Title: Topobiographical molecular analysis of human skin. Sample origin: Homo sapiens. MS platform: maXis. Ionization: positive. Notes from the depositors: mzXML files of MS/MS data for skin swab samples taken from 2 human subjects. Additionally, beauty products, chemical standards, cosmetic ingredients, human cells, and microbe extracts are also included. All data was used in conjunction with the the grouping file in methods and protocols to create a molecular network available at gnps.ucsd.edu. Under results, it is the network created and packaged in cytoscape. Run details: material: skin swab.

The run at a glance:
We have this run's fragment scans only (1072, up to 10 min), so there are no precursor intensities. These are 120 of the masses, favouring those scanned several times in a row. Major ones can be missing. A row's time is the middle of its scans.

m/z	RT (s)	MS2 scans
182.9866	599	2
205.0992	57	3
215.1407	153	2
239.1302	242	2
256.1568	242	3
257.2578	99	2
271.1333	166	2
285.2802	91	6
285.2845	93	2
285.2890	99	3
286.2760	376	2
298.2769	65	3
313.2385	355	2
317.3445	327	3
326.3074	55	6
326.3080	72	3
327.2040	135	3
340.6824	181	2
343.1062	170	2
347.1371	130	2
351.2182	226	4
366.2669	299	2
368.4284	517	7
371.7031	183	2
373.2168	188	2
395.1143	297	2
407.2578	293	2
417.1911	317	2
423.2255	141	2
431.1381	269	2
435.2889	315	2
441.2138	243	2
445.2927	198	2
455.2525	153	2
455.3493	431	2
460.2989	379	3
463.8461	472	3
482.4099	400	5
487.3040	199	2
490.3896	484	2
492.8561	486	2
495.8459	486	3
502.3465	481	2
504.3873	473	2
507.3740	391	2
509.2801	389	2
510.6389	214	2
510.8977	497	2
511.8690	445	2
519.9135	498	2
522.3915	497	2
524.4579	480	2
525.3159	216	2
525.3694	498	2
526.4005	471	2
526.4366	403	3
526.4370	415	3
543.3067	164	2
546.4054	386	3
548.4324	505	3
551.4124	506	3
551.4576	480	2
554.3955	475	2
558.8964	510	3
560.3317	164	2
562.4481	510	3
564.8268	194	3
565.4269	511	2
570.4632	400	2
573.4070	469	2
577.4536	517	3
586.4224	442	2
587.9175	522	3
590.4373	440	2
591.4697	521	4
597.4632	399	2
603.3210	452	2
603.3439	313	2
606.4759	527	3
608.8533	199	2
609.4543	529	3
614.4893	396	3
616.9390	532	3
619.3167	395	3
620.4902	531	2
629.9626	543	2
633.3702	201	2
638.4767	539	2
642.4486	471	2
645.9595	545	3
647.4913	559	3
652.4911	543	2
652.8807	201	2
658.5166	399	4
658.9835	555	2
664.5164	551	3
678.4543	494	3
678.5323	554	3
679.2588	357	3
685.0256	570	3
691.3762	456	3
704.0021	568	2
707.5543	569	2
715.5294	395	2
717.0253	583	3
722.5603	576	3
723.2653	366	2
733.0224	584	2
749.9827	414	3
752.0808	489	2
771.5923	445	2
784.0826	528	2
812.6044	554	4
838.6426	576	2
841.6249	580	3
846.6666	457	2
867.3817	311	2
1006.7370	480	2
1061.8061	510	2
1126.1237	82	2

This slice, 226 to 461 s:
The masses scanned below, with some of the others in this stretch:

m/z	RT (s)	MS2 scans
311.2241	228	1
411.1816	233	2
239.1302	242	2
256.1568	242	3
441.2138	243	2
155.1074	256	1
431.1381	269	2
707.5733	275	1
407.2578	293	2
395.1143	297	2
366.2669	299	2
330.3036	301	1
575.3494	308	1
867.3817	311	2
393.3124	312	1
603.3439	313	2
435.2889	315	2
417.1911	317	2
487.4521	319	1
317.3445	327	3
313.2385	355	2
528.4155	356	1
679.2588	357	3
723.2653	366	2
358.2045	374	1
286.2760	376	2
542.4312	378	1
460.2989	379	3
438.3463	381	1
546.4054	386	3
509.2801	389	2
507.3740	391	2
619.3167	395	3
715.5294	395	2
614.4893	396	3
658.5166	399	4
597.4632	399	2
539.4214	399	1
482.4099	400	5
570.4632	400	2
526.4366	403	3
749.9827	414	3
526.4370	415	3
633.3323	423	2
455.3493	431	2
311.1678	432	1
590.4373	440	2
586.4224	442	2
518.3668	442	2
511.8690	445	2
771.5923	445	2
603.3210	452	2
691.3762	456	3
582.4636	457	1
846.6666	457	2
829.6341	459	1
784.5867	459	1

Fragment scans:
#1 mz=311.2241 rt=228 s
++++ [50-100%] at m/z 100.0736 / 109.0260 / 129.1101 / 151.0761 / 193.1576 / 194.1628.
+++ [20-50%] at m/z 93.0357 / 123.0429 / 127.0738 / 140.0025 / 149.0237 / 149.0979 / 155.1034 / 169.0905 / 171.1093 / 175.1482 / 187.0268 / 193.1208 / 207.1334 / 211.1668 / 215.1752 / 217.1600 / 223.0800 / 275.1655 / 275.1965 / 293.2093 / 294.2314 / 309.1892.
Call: Best ion formula, uncertain: C18H31O4+. A better scan would help confirm this.

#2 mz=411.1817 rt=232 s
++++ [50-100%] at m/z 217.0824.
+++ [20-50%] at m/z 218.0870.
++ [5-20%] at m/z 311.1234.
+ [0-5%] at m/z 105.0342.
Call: Best ion formula, uncertain: C22H28NaO6+.
Peak assignments: 105.0342 C7H5O+

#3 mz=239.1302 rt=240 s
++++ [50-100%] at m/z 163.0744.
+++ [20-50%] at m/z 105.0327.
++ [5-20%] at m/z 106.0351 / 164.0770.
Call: Likely formula C13H18O4 ([M+H]+, ion C13H19O4+).
Peak assignments: 163.0744 C10H11O2+ loss of C3H8O2 | 105.0327 C7H5O+

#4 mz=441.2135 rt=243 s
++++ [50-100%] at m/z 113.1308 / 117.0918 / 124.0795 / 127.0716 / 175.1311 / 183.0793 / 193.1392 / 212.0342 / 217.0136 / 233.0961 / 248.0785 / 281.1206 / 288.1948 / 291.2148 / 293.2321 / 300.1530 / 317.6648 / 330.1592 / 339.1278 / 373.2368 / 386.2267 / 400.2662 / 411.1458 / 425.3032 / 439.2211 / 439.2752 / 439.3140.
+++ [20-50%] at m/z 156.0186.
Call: Best ion formula, uncertain: C20H34NaO9+. This ion alone may not settle the call.

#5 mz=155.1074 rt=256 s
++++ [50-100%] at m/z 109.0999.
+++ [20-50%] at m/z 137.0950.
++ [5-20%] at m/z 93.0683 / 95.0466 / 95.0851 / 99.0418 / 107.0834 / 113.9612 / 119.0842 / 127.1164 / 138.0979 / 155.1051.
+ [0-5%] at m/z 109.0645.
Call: Likely formula C9H14O2 ([M+H]+, ion C9H15O2+).
Peak assignments: 155.1051 C9H15O2+ precursor | 137.0950 C9H13O+ loss of H2O | 119.0842 C9H11+ loss of 2 H2O | 109.0999 C8H13+ loss of CH2O2 | 109.0645 C7H9O+ loss of C2H6O | 107.0834 C8H11+ loss of CH4O2 | 99.0418 C5H7O2+ loss of C4H8 | 95.0851 C7H11+ loss of C2H4O2 | 93.0683 C7H9+ loss of C2H6O2
Structure candidates for C9H14O2 [M+H]+, most likely first: 2-nonen-4-olide, CCCCCC1C=CC(=O)O1: 0.43 | 2-butan-2-yl-2,3-dihydropyran-6-one, CCC(C)C1CC=CC(=O)O1: 0.05 | 2-butyl-3-methyl-2H-furan-5-one, CCCCC1OC(=O)C=C1C: 0.03 | not listed: 0.49

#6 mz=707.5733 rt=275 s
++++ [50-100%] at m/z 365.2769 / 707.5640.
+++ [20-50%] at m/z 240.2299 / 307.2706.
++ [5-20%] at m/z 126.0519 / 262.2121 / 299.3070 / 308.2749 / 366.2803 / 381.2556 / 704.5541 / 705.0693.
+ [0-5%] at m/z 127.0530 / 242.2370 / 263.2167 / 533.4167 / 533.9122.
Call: Ion formula C38H76N4NaO6+; adduct and structure open.
Peak assignments: 533.4167 C31H58NaO5+ | 299.3070 C18H39N2O+ | 240.2299 C15H30NO+

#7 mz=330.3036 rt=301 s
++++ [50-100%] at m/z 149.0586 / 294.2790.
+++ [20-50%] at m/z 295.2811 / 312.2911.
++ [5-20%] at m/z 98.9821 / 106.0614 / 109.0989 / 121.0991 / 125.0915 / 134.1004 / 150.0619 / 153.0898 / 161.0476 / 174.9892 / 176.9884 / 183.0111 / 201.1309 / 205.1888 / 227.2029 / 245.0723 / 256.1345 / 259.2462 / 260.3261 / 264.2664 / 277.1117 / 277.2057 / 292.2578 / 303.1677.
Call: Best ion formula, uncertain: C19H40NO3+.

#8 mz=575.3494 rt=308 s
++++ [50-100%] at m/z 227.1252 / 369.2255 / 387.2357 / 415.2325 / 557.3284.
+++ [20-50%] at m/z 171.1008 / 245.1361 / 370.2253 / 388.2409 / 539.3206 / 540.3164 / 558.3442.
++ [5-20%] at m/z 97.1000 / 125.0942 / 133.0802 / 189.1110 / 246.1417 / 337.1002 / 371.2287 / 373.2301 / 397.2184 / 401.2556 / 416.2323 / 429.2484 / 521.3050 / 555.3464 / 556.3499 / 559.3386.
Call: Likely formula C29H50O11 ([M+H]+, ion C29H51O11+).
Peak assignments: 557.3284 C29H49O10+ loss of H2O | 539.3206 C29H47O9+ loss of 2 H2O | 521.3050 C29H45O8+ loss of 3 H2O | 429.2484 C22H37O8+ | 415.2325 C21H35O8+ | 401.2556 C21H37O7+ | 397.2184 C21H33O7+ | 387.2357 C20H35O7+ | 369.2255 C20H33O6+ | 245.1361 C12H21O5+ | 227.1252 C12H19O4+ | 189.1110 C9H17O4+ | 171.1008 C9H15O3+ | 125.0942 C8H13O+ | 97.1000 C7H13+

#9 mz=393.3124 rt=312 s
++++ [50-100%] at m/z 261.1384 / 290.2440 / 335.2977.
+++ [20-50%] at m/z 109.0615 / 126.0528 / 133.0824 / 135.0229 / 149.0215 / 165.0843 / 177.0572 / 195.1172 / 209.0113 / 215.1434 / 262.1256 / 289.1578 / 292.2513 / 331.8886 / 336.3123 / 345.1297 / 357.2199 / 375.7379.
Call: Best ion formula, uncertain: C21H42N2NaO3+. This ion alone may not settle the call.

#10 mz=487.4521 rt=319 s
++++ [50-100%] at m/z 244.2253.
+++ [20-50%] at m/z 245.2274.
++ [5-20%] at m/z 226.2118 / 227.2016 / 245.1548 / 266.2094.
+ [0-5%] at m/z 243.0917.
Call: Ion formula C28H59N2O4+; adduct and structure open.
Peak assignments: 266.2094 C16H28NO2+ | 244.2253 C14H30NO2+ | 227.2016 C14H27O2+
Structure candidates for C14H29NO2 [2M+H]+, most likely first: octyl 6-aminohexanoate, CCCCCCCCOC(=O)CCCCCN: 0.12 | N-lauroylethanolamine, CCCCCCCCCCCC(=O)NCCO: 0.09 | not listed: 0.79

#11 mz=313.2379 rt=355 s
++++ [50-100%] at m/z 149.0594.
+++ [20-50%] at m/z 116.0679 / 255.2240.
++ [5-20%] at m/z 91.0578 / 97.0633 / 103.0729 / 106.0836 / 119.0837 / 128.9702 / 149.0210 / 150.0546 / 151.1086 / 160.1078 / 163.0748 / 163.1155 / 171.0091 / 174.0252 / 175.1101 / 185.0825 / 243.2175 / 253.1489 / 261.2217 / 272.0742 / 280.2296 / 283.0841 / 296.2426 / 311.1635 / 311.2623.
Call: Best ion formula, uncertain: C18H33O4+. A better scan would help confirm this.

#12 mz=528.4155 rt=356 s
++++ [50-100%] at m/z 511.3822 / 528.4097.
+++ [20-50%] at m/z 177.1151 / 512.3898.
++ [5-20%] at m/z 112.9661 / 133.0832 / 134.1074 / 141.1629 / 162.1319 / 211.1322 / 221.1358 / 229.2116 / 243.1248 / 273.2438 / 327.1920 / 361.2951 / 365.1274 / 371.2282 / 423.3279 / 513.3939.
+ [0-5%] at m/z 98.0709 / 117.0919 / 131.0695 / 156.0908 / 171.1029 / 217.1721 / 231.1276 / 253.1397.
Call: Best ion formula, uncertain: C26H58NO9+. A better scan would help confirm this.
Peak assignments: 528.4097 C26H58NO9+ precursor | 511.3822 C26H55O9+ loss of NH3 | 423.3279 C22H47O7+ | 371.2282 C16H35O9+ | 253.1397 C14H21O4+ | 221.1358 C10H21O5+ | 211.1322 C12H19O3+ | 141.1629 C10H21+ | 131.0695 C6H11O3+ | 117.0919 C6H13O2+

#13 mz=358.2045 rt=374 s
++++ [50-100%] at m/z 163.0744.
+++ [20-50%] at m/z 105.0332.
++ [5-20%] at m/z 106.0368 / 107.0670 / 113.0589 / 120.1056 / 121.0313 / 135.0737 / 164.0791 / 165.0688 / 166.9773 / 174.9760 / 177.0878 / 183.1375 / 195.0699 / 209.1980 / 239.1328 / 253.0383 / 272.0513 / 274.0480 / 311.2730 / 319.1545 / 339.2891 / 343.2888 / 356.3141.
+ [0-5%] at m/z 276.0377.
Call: Best ion formula, uncertain: C21H28NO4+. A better scan would help confirm this.
Peak assignments: 183.1375 C11H19O2+ | 165.0688 C13H9+ | 163.0744 C10H11O2+ | 113.0589 C6H9O2+ | 105.0332 C7H5O+

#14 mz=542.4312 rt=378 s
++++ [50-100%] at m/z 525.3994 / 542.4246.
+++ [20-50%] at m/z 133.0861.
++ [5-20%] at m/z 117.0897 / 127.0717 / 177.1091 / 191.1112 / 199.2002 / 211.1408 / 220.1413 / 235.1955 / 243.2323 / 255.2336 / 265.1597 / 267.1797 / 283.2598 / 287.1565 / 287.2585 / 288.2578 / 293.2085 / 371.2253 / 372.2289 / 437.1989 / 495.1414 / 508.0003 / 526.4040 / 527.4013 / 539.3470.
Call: Likely formula C27H56O9 ([M+NH4]+, ion C27H60NO9+). Likely class: Organooxygen compounds. A better scan would help confirm this.
Peak assignments: 542.4246 C27H60NO9+ precursor | 525.3994 C27H57O9+ loss of NH3 | 371.2253 C16H35O9+ | 293.2085 C18H29O3+ | 287.2585 C17H35O3+ | 283.2598 C18H35O2+ | 267.1797 C12H27O6+ | 243.2323 C15H31O2+ | 177.1091 C8H17O4+ | 133.0861 C6H13O3+ | 117.0897 C6H13O2+
Structure candidates for C27H56O9 [M+NH4]+, most likely first: CCCCCCCCCCCOCCOCCOCCOCCOCCOCCOCCOCCO: 0.36 | CC(C)CCCCCCCCOCCOCCOCCOCCOCCOCCOCCOCCO (in silico): 0.03 | not listed: 0.61

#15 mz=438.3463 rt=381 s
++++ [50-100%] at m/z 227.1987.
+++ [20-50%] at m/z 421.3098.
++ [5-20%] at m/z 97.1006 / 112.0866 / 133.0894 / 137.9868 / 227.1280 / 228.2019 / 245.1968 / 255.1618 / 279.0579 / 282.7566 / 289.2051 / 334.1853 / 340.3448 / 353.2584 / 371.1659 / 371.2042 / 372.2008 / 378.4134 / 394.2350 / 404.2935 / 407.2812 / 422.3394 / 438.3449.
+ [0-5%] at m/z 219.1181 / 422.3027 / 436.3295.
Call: [M+NH4]+ of C22H44O7; a weak lead is CCCCCCCCCCCC(=O)OCCOCCOCCOCCOCCO or something close to it. A better scan would help confirm this.
Peak assignments: 438.3449 C22H48NO7+ precursor | 421.3098 C22H45O7+ loss of NH3 | 227.1987 C14H27O2+ | 227.1280 C12H19O4+ | 97.1006 C7H13+

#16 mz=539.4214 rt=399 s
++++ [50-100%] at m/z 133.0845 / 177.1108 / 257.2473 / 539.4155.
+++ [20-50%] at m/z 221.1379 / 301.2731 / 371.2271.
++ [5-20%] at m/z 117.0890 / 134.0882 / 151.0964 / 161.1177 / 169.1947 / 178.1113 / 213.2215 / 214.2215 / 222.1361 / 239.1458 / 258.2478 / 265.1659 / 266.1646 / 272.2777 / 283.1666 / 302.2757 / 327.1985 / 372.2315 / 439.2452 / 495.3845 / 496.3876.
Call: Likely formula C28H58O9 ([M+H]+, ion C28H59O9+). Likely class: Organooxygen compounds.
Peak assignments: 539.4155 C28H59O9+ precursor | 495.3845 C26H55O8+ loss of C2H4O | 371.2271 C16H35O9+ | 327.1985 C14H31O8+ | 301.2731 C18H37O3+ | 265.1659 C12H25O6+ | 257.2473 C16H33O2+ | 239.1458 C10H23O6+ | 221.1379 C10H21O5+ | 213.2215 C14H29O+ | 177.1108 C8H17O4+ | 169.1947 C12H25+ | 161.1177 C8H17O3+ | 151.0964 C6H15O4+ | 133.0845 C6H13O3+ | 117.0890 C6H13O2+
Structure candidates for C28H58O9 [M+H]+, most likely first: Octaethylene glycol monododecyl ether, CCCCCCCCCCCCOCCOCCOCCOCCOCCOCCOCCOCCO: 0.50 | not listed: 0.50

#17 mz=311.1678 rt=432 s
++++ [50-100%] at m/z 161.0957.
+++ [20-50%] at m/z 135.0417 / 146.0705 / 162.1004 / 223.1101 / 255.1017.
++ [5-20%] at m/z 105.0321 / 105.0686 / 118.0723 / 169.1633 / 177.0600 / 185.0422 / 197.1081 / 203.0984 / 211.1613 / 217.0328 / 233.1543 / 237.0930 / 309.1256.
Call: Tentatively Avobenzone, COc1ccc(C(=O)CC(=O)c2ccc(C(C)(C)C)cc2)cc1 (C20H22O3, [M+H]+).
Peak assignments: 255.1017 C16H15O3+ loss of C4H8 | 223.1101 C16H15O+ loss of C4H8O2 | 161.0957 C11H13O+ | 135.0417 C8H7O2+ | 105.0686 C8H9+ | 105.0321 C7H5O+
Structure candidates for C20H22O3 [M+H]+, most likely first: Avobenzone, COc1ccc(C(=O)CC(=O)c2ccc(C(C)(C)C)cc2)cc1: 0.56 | not listed: 0.44

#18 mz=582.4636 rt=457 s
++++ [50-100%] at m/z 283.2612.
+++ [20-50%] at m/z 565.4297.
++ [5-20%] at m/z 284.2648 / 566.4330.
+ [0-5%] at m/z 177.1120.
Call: [M+NH4]+ of C30H60O9; probably CCCCCCCCCCCCCCCC(=O)OCCOCCOCCOCCOCCOCCOCCO or a near isomer. Likely class: Fatty Acyls.
Peak assignments: 565.4297 C30H61O9+ loss of NH3 | 283.2612 C18H35O2+ | 177.1120 C8H17O4+

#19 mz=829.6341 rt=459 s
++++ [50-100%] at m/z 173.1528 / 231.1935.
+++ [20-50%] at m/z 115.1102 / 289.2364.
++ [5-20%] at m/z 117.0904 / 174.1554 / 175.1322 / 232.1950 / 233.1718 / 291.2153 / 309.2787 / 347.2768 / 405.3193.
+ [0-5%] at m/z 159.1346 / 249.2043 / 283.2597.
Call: Likely formula C43H88O14 ([M+H]+, ion C43H89O14+). Likely class: Organooxygen compounds.
Peak assignments: 405.3193 C22H45O6+ | 347.2768 C19H39O5+ | 309.2787 C20H37O2+ | 291.2153 C15H31O5+ | 289.2364 C16H33O4+ | 283.2597 C18H35O2+ | 249.2043 C13H29O4+ | 233.1718 C12H25O4+ | 231.1935 C13H27O3+ | 175.1322 C9H19O3+ | 173.1528 C10H21O2+ | 117.0904 C6H13O2+ | 115.1102 C7H15O+
Structure candidates for C43H88O14 [M+H]+, most likely first: CCCCOC(C)COC(C)COC(C)COC(C)COC(C)COC(C)COC(C)COC(C)COC(C)COC(C)COC(C)COC(C)COC(C)CO: 0.18 | CCCCOCC(C)OCC(C)OCC(C)OCC(C)OCC(C)OCC(C)OCC(C)OCC(C)OCC(C)OCC(C)OCC(C)OCC(C)OCC(C)O (in silico): 0.08 | CCCCOCCCOCCCOCCCOCCCOCCCOCCCOCCCOCCCOCCCOCCCOCCCOCCCOCCCO: 0.05 | not listed: 0.69

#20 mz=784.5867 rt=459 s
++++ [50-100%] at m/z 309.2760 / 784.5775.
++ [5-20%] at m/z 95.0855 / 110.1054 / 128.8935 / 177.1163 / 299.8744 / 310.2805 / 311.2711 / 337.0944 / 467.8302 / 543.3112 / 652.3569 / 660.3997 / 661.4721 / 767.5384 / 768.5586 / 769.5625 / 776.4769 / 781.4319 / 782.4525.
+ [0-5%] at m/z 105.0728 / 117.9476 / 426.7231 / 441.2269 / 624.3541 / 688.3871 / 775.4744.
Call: Best ion formula, uncertain: C44H83NO8P+.
Peak assignments: 784.5775 C44H83NO8P+ precursor | 661.4721 C36H70O8P+ | 543.3112 C28H48O8P+ | 311.2711 C23H35+ | 309.2760 C20H37O2+ | 95.0855 C7H11+

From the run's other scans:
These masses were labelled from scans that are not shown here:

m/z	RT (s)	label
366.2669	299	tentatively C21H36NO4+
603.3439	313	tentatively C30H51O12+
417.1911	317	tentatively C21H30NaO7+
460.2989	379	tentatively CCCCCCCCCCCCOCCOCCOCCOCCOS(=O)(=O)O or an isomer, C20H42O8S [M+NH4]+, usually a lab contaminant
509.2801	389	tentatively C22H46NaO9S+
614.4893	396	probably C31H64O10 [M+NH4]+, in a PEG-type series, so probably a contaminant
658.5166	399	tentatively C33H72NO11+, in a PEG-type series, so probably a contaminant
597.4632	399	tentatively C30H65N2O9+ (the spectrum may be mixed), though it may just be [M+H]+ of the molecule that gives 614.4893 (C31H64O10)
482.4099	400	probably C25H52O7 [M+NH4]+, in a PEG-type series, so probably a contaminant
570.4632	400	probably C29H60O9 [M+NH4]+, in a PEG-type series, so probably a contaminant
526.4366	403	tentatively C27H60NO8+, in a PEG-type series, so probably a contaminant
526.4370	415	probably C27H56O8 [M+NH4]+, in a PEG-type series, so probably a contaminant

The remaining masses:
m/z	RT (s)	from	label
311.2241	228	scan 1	tentatively C18H31O4+
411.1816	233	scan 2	tentatively C22H28NaO6+
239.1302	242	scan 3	probably C13H18O4 [M+H]+
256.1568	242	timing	probably [M+NH4]+ of the molecule that gives 239.1302 (C13H18O4)
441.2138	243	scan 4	tentatively C20H34NaO9+
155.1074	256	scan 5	probably C9H14O2 [M+H]+
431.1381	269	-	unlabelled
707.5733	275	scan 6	C38H76N4NaO6+
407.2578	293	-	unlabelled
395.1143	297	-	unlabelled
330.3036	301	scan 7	tentatively C19H40NO3+
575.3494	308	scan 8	probably C29H50O11 [M+H]+
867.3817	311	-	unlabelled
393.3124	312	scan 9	tentatively C21H42N2NaO3+
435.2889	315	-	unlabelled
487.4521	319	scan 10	C28H59N2O4+
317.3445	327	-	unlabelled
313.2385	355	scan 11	tentatively C18H33O4+
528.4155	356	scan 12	tentatively C26H58NO9+
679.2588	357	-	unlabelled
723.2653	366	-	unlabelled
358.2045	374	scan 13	tentatively C21H28NO4+
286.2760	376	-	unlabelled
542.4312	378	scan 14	probably C27H56O9 [M+NH4]+
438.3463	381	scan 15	tentatively CCCCCCCCCCCC(=O)OCCOCCOCCOCCOCCO or an isomer, C22H44O7 [M+NH4]+, usually a lab contaminant
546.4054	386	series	likely an ethoxylated polymer, one of a series with steps of C2H4O
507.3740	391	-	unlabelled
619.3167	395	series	likely an ethoxylated polymer, one of a series with steps of C2H4O
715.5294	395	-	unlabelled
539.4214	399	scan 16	probably C28H58O9 [M+H]+
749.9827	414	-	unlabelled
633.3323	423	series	likely an ethoxylated polymer, one of a series with steps of C2H4O
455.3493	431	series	likely an ethoxylated polymer, one of a series with steps of C2H4O
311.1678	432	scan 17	tentatively Avobenzone, C20H22O3 [M+H]+
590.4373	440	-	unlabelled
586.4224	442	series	likely an ethoxylated polymer, one of a series with steps of C2H4O
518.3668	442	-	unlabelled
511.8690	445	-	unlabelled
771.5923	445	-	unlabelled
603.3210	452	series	likely an ethoxylated polymer, one of a series with steps of C2H4O
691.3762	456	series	likely an ethoxylated polymer, one of a series with steps of C2H4O
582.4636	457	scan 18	likely CCCCCCCCCCCCCCCC(=O)OCCOCCOCCOCCOCCOCCOCCO or an isomer, C30H60O9 [M+NH4]+, usually a lab contaminant
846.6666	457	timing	probably [M+NH4]+ of the molecule that gives 829.6341 (C43H88O14)
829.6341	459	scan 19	probably C43H88O14 [M+H]+
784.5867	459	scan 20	tentatively C44H83NO8P+

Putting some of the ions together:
- At 242 s, 2 masses probably come from one molecule, C13H18O4: 239.1302 [M+H]+ and 256.1568 [M+NH4]+.
- At 459 s, 2 masses probably come from one molecule, C43H88O14: 829.6341 [M+H]+ and 846.6666 [M+NH4]+.